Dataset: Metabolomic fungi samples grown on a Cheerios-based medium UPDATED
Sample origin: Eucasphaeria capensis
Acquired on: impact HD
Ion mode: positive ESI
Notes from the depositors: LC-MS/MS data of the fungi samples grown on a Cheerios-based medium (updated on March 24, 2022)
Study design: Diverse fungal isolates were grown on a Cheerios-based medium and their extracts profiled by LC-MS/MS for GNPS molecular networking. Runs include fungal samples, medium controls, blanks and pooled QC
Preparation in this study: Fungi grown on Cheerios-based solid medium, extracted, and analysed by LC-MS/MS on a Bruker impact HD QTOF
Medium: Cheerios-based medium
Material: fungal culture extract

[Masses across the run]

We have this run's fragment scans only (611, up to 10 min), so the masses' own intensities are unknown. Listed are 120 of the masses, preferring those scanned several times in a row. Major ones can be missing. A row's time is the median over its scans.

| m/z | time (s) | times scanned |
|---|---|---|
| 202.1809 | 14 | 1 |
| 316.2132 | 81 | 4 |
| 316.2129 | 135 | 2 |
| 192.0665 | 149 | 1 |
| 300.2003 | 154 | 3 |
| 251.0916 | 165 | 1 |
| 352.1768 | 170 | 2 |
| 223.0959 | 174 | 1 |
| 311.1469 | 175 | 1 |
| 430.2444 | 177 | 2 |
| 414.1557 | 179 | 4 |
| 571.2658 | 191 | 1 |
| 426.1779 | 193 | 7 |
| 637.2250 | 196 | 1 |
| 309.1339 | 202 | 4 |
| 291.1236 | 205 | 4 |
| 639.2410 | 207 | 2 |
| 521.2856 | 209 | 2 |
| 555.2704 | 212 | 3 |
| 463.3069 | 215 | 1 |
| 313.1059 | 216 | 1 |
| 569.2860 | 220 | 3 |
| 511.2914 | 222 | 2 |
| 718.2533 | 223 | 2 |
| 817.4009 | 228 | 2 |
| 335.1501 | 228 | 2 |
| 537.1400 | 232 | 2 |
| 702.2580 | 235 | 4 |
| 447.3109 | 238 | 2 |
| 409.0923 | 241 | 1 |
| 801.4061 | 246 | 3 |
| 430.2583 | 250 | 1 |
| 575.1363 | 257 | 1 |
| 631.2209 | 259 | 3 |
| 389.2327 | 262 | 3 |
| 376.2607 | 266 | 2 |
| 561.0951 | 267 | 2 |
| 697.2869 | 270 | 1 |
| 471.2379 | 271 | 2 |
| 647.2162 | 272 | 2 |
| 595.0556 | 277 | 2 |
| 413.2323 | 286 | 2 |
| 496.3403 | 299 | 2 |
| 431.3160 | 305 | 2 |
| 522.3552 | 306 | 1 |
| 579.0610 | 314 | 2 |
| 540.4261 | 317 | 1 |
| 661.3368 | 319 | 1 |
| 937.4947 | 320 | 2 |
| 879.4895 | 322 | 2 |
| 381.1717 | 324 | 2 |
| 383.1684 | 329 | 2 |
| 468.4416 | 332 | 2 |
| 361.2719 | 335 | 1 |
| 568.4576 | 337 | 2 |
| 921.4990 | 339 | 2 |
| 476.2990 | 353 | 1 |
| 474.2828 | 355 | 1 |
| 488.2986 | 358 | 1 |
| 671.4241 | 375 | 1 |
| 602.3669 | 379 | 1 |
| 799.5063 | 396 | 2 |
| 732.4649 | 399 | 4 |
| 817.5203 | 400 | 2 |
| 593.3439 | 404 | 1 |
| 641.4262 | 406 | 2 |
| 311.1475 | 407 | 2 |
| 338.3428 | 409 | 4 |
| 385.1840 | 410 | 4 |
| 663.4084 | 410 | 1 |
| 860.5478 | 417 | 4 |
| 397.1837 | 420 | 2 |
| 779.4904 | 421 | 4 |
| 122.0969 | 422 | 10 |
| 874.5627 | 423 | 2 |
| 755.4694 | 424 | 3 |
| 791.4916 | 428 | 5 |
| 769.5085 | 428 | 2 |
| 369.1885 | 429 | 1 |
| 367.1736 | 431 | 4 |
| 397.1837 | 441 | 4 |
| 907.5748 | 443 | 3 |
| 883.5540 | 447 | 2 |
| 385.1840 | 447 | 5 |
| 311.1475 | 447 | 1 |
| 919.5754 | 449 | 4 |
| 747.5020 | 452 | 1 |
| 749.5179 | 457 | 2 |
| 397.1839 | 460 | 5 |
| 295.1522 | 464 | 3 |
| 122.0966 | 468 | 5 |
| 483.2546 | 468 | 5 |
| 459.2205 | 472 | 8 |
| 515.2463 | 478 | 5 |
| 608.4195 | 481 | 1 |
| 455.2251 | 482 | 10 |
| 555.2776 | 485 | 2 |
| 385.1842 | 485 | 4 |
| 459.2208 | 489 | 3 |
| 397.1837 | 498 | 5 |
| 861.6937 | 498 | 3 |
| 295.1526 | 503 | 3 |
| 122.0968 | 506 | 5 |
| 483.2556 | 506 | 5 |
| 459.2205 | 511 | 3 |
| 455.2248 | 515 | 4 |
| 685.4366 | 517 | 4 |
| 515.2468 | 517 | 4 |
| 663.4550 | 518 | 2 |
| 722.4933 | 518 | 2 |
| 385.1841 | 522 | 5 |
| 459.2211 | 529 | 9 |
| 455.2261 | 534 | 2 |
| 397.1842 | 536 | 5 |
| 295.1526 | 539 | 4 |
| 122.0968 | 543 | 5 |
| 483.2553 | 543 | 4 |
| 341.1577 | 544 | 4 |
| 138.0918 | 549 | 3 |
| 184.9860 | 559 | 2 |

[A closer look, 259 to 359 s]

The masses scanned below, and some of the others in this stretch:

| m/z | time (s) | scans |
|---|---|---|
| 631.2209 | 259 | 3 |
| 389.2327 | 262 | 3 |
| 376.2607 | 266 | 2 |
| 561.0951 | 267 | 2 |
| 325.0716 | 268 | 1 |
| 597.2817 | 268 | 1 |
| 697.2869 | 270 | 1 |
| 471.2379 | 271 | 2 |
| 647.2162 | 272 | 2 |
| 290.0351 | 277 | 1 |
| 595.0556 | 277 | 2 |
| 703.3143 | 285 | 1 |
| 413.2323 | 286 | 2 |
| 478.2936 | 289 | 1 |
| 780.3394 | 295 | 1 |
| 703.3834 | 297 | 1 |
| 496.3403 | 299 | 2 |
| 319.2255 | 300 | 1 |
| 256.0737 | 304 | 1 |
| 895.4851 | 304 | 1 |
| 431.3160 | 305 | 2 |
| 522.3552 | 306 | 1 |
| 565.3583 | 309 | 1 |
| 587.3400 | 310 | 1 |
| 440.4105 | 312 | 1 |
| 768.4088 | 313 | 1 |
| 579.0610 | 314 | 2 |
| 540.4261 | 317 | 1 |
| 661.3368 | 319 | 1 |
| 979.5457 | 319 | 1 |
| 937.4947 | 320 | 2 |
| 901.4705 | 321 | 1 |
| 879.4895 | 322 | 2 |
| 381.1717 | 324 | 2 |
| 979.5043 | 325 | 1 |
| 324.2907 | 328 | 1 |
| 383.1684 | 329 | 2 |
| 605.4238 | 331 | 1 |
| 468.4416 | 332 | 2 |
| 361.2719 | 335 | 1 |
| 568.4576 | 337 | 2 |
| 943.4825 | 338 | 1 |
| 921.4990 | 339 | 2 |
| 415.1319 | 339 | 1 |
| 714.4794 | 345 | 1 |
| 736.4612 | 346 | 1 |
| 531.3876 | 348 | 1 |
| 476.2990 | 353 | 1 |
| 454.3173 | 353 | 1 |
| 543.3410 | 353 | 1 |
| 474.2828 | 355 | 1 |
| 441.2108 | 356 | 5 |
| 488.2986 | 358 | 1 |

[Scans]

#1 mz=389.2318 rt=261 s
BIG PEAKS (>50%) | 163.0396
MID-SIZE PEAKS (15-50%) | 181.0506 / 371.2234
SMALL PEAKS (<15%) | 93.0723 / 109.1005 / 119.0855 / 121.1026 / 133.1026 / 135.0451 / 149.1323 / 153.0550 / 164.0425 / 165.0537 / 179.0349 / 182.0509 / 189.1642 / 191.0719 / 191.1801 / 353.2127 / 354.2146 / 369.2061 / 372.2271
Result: [M+H]+ of C23H32O5; a weak lead is Mer-NF5003E, CC1CCC2C(C)(C)C(O)CCC2(C)C12Cc1c(O)cc(CO)c(C=O)c1O2 or something close to it. Estimated probability 0.61.
Fragment ions: 135.0451: C8H7O2+ | 163.0396: C9H7O3+ | 179.0349: C9H7O4+ | 181.0506: C9H9O4+ | 189.1642: C14H21+ | 191.0719: C11H11O3+ | 191.1801: C14H23+ | 353.2127: C23H29O3+ (2 H2O lost) | 371.2234: C23H31O4+ (H2O lost)
Chance of each structure for C23H32O5 [M+H]+: 0.35 Mer-NF5003E, CC1CCC2C(C)(C)C(O)CCC2(C)C12Cc1c(O)cc(CO)c(C=O)c1O2 | 0.19 Myrothecisin D, CC1CCC2C(=CCC(O)C2(C)C)C1(C)Cc1c(O)cc(CO)c(C=O)c1O | 0.13 CC1CCC2C(C)(C)C(O)CCC2(C)C12Cc1c(cc(CO)c(C=O)c1O)O2 | 0.33 none of these

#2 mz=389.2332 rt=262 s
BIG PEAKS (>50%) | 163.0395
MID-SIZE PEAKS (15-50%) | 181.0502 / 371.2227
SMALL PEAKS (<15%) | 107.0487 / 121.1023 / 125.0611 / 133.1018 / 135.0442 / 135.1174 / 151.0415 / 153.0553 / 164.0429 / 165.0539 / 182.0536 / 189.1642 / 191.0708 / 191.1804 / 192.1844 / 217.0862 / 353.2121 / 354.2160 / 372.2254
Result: [M+H]+ of C23H32O5; a weak lead is Mer-NF5003E, CC1CCC2C(C)(C)C(O)CCC2(C)C12Cc1c(O)cc(CO)c(C=O)c1O2 or something close to it. Estimated probability 0.62.
Fragment ions: 135.0442: C8H7O2+ | 163.0395: C9H7O3+ | 181.0502: C9H9O4+ | 191.0708: C11H11O3+ | 191.1804: C14H23+ | 353.2121: C23H29O3+ (2 H2O lost) | 371.2227: C23H31O4+ (H2O lost)
Chance of each structure for C23H32O5 [M+H]+: 0.36 Mer-NF5003E, CC1CCC2C(C)(C)C(O)CCC2(C)C12Cc1c(O)cc(CO)c(C=O)c1O2 | 0.19 Myrothecisin D, CC1CCC2C(=CCC(O)C2(C)C)C1(C)Cc1c(O)cc(CO)c(C=O)c1O | 0.13 CC1CCC2C(C)(C)C(O)CCC2(C)C12Cc1c(cc(CO)c(C=O)c1O)O2 | 0.32 none of these

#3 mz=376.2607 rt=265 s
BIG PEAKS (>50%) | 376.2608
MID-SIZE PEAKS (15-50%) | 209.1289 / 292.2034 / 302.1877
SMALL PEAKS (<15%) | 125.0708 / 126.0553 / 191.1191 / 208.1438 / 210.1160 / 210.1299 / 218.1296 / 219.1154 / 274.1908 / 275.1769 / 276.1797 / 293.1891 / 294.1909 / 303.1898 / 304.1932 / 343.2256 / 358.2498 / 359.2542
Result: [M+H]+ of C21H33N3O3, probably CC(C)(C)C(=O)Nc1cc(NC(=O)C(C)(C)C)cc(NC(=O)C(C)(C)C)c1. Estimated probability 0.71. Likely class: Benzene and substituted derivatives.
Fragment ions: 125.0708: C6H9N2O+ | 126.0553: C6H8NO2+ | 208.1438: C11H18N3O+ | 209.1289: C11H17N2O2+ | 218.1296: C12H16N3O+ | 274.1908: C16H24N3O+ | 275.1769: C16H23N2O2+ (*c1cc(NC(=O)C(C)(C)C)cc(NC(=O)C(C)(C)C)c1) | 292.2034: C16H26N3O2+ (*Nc1cc(NC(=O)C(C)(C)C)cc(NC(=O)C(C)(C)C)c1) | 302.1877: C17H24N3O2+ (C4H10O lost) | 358.2498: C21H32N3O2+ (H2O lost) | 376.2608: C21H34N3O3+ (precursor)
Chance of each structure for C21H33N3O3 [M+H]+: 0.71 CC(C)(C)C(=O)Nc1cc(NC(=O)C(C)(C)C)cc(NC(=O)C(C)(C)C)c1 | 0.29 none of these

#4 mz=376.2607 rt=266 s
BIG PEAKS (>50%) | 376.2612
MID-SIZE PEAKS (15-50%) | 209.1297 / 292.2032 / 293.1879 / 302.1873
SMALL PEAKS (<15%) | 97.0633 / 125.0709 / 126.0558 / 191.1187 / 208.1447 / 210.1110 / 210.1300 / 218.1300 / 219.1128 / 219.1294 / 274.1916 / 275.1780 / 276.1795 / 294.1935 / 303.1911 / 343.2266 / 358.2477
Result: [M+H]+ of C21H33N3O3, probably CC(C)(C)C(=O)Nc1cc(NC(=O)C(C)(C)C)cc(NC(=O)C(C)(C)C)c1. Estimated probability 0.70. Likely class: Benzene and substituted derivatives.
Fragment ions: 125.0709: C6H9N2O+ | 126.0558: C6H8NO2+ | 191.1187: C11H15N2O+ | 208.1447: C11H18N3O+ | 209.1297: C11H17N2O2+ | 218.1300: C12H16N3O+ | 219.1128: C12H15N2O2+ | 274.1916: C16H24N3O+ | 275.1780: C16H23N2O2+ (*c1cc(NC(=O)C(C)(C)C)cc(NC(=O)C(C)(C)C)c1) | 292.2032: C16H26N3O2+ (*Nc1cc(NC(=O)C(C)(C)C)cc(NC(=O)C(C)(C)C)c1) | 293.1879: C16H25N2O3+ (C5H9N lost) | 302.1873: C17H24N3O2+ (C4H10O lost) | 358.2477: C21H32N3O2+ (H2O lost) | 376.2612: C21H34N3O3+ (precursor)
Chance of each structure for C21H33N3O3 [M+H]+: 0.70 CC(C)(C)C(=O)Nc1cc(NC(=O)C(C)(C)C)cc(NC(=O)C(C)(C)C)c1 | 0.30 none of these

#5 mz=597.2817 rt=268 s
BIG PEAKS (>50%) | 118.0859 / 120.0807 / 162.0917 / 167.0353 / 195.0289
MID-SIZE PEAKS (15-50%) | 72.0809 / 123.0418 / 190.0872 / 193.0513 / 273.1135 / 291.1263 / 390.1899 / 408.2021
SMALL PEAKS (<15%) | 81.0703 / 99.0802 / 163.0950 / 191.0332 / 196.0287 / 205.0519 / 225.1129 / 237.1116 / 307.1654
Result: Small ions: 118.0859 C5H12NO2+, 81.0703 C6H9+, 72.0809 C4H10N+.

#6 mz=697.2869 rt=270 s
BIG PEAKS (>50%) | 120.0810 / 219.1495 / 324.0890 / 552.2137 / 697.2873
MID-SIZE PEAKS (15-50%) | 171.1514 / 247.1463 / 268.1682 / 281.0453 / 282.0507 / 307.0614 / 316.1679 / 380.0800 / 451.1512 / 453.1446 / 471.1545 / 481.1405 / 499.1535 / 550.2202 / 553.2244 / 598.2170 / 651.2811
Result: Neutral losses: CH2O2 to 651.2811. Small ions: 120.0810 C8H10N+. Possible markers: 120.0810 (phenylalanine immonium).

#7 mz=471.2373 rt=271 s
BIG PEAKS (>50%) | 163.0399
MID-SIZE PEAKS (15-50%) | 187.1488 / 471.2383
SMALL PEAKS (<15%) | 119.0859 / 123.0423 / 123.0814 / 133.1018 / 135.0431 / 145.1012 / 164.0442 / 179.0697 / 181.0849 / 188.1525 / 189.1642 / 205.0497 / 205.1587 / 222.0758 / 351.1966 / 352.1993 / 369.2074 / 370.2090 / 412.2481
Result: Ion formula C27H35O7+; adduct and structure open. Estimated probability 0.99. Likely class: Benzofurans.
Fragment ions: 133.1018: C10H13+ | 145.1012: C11H13+ | 163.0399: C9H7O3+ | 187.1488: C14H19+ | 189.1642: C14H21+ | 351.1966: C23H27O3+ | 369.2074: C23H29O4+ | 471.2383: C27H35O7+ (precursor)

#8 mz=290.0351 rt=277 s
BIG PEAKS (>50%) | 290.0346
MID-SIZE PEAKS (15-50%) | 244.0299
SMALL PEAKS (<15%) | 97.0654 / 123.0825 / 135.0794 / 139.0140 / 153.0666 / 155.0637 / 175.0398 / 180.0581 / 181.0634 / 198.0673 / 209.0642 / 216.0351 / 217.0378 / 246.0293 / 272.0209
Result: Neutral losses: CH2O2 to 244.0299, C2H2O3 to 216.0351.

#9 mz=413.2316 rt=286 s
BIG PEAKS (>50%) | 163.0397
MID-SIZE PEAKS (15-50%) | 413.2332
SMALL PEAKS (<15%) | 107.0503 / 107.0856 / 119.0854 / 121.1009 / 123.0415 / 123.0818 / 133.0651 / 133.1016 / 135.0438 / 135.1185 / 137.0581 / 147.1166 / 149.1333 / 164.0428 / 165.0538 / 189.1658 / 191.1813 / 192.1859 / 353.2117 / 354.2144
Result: [M+H-H2O]+ of C25H34O6; a weak lead is Stachybotrysin B, CC(=O)OC1CCC2(C)C(CCC(C)C23Cc2c(O)cc(CO)c(C=O)c2O3)C1(C)C or something close to it. Estimated probability 0.61.
Fragment ions: 163.0397: C9H7O3+ | 191.1813: C14H23+ | 353.2117: C23H29O3+ (C2H4O2 lost) | 413.2332: C25H33O5+ (precursor)
Chance of each structure for C25H34O6 [M+H-H2O]+: 0.06 Stachybotrysin B, CC(=O)OC1CCC2(C)C(CCC(C)C23Cc2c(O)cc(CO)c(C=O)c2O3)C1(C)C | 0.05 Myrothecisin C, CC(=O)OC1CC=C2C(CCC(C)C2(C)Cc2c(O)cc(CO)c(C=O)c2O)C1(C)C | 0.89 none of these

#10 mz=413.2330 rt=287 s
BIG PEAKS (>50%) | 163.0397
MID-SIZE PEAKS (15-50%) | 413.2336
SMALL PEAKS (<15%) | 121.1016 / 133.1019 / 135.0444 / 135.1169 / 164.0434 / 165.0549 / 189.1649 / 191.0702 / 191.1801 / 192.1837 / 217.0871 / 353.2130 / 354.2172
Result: [M+H-H2O]+ of C25H34O6; a weak lead is Stachybotrysin B, CC(=O)OC1CCC2(C)C(CCC(C)C23Cc2c(O)cc(CO)c(C=O)c2O3)C1(C)C or something close to it. Estimated probability 0.61.
Fragment ions: 163.0397: C9H7O3+ | 191.1801: C14H23+ | 353.2130: C23H29O3+ (C2H4O2 lost) | 413.2336: C25H33O5+ (precursor)
Chance of each structure for C25H34O6 [M+H-H2O]+: 0.06 Stachybotrysin B, CC(=O)OC1CCC2(C)C(CCC(C)C23Cc2c(O)cc(CO)c(C=O)c2O3)C1(C)C | 0.05 Myrothecisin C, CC(=O)OC1CC=C2C(CCC(C)C2(C)Cc2c(O)cc(CO)c(C=O)c2O)C1(C)C | 0.89 none of these

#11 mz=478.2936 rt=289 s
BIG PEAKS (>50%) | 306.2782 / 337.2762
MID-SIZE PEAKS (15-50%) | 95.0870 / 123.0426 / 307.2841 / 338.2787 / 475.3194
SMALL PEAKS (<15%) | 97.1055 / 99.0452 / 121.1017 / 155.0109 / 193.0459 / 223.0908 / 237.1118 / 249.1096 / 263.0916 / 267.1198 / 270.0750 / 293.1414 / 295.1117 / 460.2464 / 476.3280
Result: [M+H]+ of LPE 18:2, C23H44NO7P (rule-based lipid annotation).
Fragment ions: 95.0870: C7H11+ | 99.0452: C5H7O2+ | 121.1017: C9H13+ | 155.0109: C3H8O5P+ | 237.1118: C13H17O4+ | 270.0750: C8H17NO7P+ | 306.2782: C20H36NO+ | 337.2762: C21H37O3+

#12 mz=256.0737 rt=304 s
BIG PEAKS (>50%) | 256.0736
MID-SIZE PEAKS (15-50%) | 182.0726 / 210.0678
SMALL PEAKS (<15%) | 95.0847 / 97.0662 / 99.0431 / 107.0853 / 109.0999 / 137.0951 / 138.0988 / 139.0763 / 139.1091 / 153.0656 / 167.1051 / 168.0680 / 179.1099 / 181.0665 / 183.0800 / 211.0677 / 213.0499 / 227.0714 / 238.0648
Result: Neutral losses: CH2O2 to 210.0678, C2H2O3 to 182.0726. Candidate ion formulas, none certain: C11H15NO4P+ 0.61; C13H10N3O3+ 0.16; C12H15ClNO3+ 0.10. The first would be C11H14NO4P as [M+H]+. Under C11H15NO4P+: fragments: 238.0648 C11H13NO3P+, 107.0853 C8H11+, 97.0662 C6H9O+, 95.0847 C7H11+.

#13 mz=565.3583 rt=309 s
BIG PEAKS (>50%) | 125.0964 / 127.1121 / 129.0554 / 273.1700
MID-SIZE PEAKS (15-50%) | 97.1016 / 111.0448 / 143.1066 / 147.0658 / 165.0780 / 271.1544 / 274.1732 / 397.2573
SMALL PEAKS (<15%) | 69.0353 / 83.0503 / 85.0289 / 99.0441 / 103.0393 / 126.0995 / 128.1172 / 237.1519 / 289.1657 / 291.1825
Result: Small ions: 103.0393 C4H7O3+, 97.1016 C7H13+, 85.0289 C4H5O2+, 83.0503 C5H7O+. Candidate ion formulas, none certain: C32H53O6S+ 0.11.

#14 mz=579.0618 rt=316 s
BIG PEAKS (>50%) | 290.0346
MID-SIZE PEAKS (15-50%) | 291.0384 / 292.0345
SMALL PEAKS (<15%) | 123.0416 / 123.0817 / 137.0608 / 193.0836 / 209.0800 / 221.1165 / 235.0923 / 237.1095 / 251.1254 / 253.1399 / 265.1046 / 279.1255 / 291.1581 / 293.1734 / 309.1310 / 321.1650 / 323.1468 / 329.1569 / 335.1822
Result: Possibly a dimer of the ion at 290.0346. Candidate ion formulas, none certain: C16H25N2O17P2+ 0.08.

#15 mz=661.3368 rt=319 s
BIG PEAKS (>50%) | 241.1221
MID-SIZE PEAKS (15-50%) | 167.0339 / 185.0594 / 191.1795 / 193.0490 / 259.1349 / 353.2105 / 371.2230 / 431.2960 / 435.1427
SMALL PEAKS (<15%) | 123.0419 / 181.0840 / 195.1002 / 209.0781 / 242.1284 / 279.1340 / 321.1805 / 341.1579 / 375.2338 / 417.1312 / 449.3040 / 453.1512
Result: Candidate ion formulas, none certain: C34H49N2O11+ 0.09.

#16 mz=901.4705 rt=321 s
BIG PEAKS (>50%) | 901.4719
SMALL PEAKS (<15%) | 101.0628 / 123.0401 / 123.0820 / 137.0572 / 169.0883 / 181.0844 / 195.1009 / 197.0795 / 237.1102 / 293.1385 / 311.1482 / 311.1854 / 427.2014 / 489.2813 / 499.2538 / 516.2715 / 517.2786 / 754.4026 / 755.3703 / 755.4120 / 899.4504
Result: Neutral losses: C6H10O4 to 755.4120. Small ions: 123.0820 C8H11O+.

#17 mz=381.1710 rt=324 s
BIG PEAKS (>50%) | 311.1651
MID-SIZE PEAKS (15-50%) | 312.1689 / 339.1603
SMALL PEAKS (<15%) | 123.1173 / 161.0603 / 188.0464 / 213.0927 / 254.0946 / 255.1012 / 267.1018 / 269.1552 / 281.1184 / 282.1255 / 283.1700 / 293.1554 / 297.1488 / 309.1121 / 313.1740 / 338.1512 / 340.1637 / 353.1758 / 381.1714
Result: C23H25O5+; most likely C23H24O5 as [M+H]+. No structure assigned. Estimated probability 0.93.
Fragment ions: 267.1018: C17H15O3+ | 269.1552: C18H21O2+ | 283.1700: C19H23O2+ (C4H2O3 lost) | 311.1651: C20H23O3+ (C3H2O2 lost) | 339.1603: C21H23O4+ (C2H2O lost) | 353.1758: C22H25O4+ (CO lost) | 381.1714: C23H25O5+ (precursor)
Chance of each structure for C23H24O5 [M+H]+: 0.35 rotiorin, CCC(C)C=C(C)C=CC1=CC2=CC3=C(C(C)=O)C(=O)OC3(C)C(=O)C2=CO1 | 0.20 CCC(C)C=C(C)C=CC1=CC2=CC(=O)C3(C)OC(=O)C(C(C)=O)=C3C2=CO1 | 0.45 none of these

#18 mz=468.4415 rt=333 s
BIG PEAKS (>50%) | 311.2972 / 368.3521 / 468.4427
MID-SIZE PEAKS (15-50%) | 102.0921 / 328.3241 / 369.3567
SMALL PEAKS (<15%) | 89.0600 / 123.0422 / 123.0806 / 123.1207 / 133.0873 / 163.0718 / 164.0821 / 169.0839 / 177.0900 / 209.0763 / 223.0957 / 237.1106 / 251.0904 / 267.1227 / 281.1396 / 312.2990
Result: Best ion formula, uncertain: C29H58NO3+. Estimated probability 0.87.
Fragment ions: 102.0921: C5H12NO+ | 123.0806: C8H11O+ | 311.2972: C20H39O2+ | 328.3241: C20H42NO2+ | 368.3521: C23H46NO2+ | 468.4427: C29H58NO3+ (precursor)

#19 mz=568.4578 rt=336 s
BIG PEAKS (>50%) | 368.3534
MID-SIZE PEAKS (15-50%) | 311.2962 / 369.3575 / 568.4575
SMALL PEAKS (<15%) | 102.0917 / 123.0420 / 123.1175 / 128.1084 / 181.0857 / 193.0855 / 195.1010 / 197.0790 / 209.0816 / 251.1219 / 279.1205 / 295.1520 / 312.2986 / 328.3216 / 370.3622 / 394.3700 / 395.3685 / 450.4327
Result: C33H62NO6+; most likely C33H61NO6 as [M+H]+. No structure assigned. Estimated probability 0.84.
Fragment ions: 102.0917: C5H12NO+ | 123.1175: C9H15+ | 311.2962: C20H39O2+ | 368.3534: C23H46NO2+ | 394.3700: C25H48NO2+ | 568.4575: C33H62NO6+ (precursor)
Chance of each structure for C33H61NO6 [M+H]+: 0.21 CCCCCCCCCCCCCCCCCC(=O)OCCN1C(C)(C)CC(OC(=O)CCC(=O)O)CC1(C)C (in silico) | 0.79 none of these

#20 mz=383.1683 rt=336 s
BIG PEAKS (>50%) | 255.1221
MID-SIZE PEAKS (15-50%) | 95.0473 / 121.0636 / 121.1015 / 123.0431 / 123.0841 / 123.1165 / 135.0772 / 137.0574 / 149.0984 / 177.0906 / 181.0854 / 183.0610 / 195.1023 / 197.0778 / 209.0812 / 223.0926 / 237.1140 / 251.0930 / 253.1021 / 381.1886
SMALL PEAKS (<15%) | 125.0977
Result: Best ion formula, uncertain: C17H28NaO8+. This scan alone may not settle the call. Estimated probability 0.68.
Fragment ions: 95.0473: C4H8NaO+ | 121.0636: C6H10NaO+ | 121.1015: C9H13+ | 123.1165: C9H15+ | 125.0977: C8H13O+ | 195.1023: C11H15O3+ | 197.0778: C8H14NaO4+ | 237.1140: C13H17O4+

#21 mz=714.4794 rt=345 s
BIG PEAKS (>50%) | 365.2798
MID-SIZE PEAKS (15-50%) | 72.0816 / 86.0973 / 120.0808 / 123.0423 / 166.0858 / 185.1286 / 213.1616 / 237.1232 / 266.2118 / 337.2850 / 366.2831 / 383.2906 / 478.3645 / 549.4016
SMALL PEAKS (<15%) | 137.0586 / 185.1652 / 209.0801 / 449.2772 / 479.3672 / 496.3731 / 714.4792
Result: C39H64N5O7+; most likely C39H63N5O7 as [M+H]+. No structure assigned. Estimated probability 0.93.
Fragment ions: 72.0816: C4H10N+ | 86.0973: C5H12N+ | 120.0808: C8H10N+ | 185.1286: C9H17N2O2+ | 185.1652: C10H21N2O+ | 213.1616: C11H21N2O2+ | 237.1232: C12H17N2O3+ | 266.2118: C16H28NO2+ | 337.2850: C20H37N2O2+ | 449.2772: C23H37N4O5+ | 549.4016: C30H53N4O5+ | 714.4792: C39H64N5O7+ (precursor)

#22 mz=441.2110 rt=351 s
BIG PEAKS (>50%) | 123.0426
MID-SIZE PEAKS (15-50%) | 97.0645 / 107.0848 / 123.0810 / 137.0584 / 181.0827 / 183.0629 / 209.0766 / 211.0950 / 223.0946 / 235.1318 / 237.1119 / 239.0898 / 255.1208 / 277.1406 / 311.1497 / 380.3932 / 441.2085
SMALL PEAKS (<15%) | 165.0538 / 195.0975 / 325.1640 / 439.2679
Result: Best ion formula, uncertain: C22H33O9+. This scan alone may not settle the call.

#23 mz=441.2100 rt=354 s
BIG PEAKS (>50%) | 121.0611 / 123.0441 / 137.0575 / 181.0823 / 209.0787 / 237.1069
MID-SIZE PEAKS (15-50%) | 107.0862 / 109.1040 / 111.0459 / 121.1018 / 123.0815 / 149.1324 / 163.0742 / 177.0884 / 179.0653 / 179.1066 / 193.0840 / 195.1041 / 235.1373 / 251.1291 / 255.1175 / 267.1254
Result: Best ion formula, uncertain: C22H33O9+. This scan alone may not settle the call. Much of the strong signal is not assigned to this ion.

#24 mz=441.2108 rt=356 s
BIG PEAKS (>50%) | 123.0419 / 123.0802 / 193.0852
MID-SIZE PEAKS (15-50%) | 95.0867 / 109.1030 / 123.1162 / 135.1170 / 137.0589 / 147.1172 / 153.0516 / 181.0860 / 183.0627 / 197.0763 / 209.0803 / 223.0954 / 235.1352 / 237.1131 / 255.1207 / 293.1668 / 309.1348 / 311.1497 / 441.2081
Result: Best ion formula, uncertain: C22H33O9+. This scan alone may not settle the call. Estimated probability 0.77.
Fragment ions: 95.0867: C7H11+ | 123.0802: C8H11O+ | 123.1162: C9H15+ | 135.1170: C10H15+ | 147.1172: C11H15+ | 181.0860: C10H13O3+ | 193.0852: C11H13O3+ | 235.1352: C14H19O3+ | 237.1131: C13H17O4+ | 309.1348: C16H21O6+ | 311.1497: C16H23O6+

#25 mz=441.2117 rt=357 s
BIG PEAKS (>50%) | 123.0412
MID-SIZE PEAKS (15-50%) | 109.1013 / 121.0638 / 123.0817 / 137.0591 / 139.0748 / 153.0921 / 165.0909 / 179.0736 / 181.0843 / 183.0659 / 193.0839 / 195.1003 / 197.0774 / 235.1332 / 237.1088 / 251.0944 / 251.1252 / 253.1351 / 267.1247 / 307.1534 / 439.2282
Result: Best ion formula, uncertain: C22H33O9+. This scan alone may not settle the call.

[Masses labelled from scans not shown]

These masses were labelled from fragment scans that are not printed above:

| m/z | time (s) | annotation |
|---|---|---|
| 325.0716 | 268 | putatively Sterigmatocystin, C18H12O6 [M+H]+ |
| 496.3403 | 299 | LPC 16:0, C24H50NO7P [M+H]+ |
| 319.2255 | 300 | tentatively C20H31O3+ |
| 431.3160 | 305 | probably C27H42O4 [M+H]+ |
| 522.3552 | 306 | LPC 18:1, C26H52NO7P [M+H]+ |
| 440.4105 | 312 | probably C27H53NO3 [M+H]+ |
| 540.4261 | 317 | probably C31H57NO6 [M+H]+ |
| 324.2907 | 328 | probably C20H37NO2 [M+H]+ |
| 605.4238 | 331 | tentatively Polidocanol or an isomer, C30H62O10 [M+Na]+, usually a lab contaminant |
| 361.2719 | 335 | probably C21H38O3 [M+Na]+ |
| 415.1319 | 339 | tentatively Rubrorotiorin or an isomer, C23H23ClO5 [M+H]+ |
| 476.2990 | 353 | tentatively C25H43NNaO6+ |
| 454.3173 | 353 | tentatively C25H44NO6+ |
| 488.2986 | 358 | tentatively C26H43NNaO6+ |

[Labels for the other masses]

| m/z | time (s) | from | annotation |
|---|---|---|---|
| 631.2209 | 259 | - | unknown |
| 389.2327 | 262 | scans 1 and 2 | tentatively Mer-NF5003E or an isomer, C23H32O5 [M+H]+ |
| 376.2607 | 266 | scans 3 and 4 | likely CC(C)(C)C(=O)Nc1cc(NC(=O)C(C)(C)C)cc(NC(=O)C(C)(C)C)c1, C21H33N3O3 [M+H]+, usually a lab contaminant |
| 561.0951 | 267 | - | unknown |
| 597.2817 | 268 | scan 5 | unknown |
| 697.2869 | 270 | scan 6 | unknown |
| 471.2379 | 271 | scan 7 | C27H35O7+ |
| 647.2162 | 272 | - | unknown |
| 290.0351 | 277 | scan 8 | unknown |
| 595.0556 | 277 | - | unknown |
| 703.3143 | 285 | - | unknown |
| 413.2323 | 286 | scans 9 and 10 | tentatively Stachybotrysin B or an isomer, C25H34O6 [M+H-H2O]+ |
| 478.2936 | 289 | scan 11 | LPE 18:2, C23H44NO7P [M+H]+ |
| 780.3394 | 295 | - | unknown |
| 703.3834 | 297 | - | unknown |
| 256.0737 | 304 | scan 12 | unknown |
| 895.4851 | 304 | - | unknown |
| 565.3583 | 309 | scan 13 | unknown |
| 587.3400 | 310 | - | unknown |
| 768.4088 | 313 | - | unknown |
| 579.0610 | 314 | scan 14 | unknown |
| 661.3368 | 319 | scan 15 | unknown |
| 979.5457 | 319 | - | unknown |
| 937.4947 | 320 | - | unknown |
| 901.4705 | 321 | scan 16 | unknown |
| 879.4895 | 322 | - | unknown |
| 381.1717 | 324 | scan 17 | probably C23H24O5 [M+H]+ |
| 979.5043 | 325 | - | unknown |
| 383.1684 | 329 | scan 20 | tentatively C17H28NaO8+ |
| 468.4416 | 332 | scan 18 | tentatively C29H58NO3+ |
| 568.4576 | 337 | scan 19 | probably C33H61NO6 [M+H]+ |
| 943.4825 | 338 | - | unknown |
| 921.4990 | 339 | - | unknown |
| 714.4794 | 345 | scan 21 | probably C39H63N5O7 [M+H]+ |
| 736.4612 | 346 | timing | probably [M+Na]+ of the molecule that gives 714.4794 (C39H63N5O7) |
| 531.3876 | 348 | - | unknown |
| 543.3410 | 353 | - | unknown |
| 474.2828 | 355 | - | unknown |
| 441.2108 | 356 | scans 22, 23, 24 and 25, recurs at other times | tentatively C22H33O9+ (perhaps background, or a peak's tail) |

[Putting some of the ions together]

- At 345 s, 2 masses probably come from one molecule, C39H63N5O7: 714.4794 [M+H]+ and 736.4612 [M+Na]+.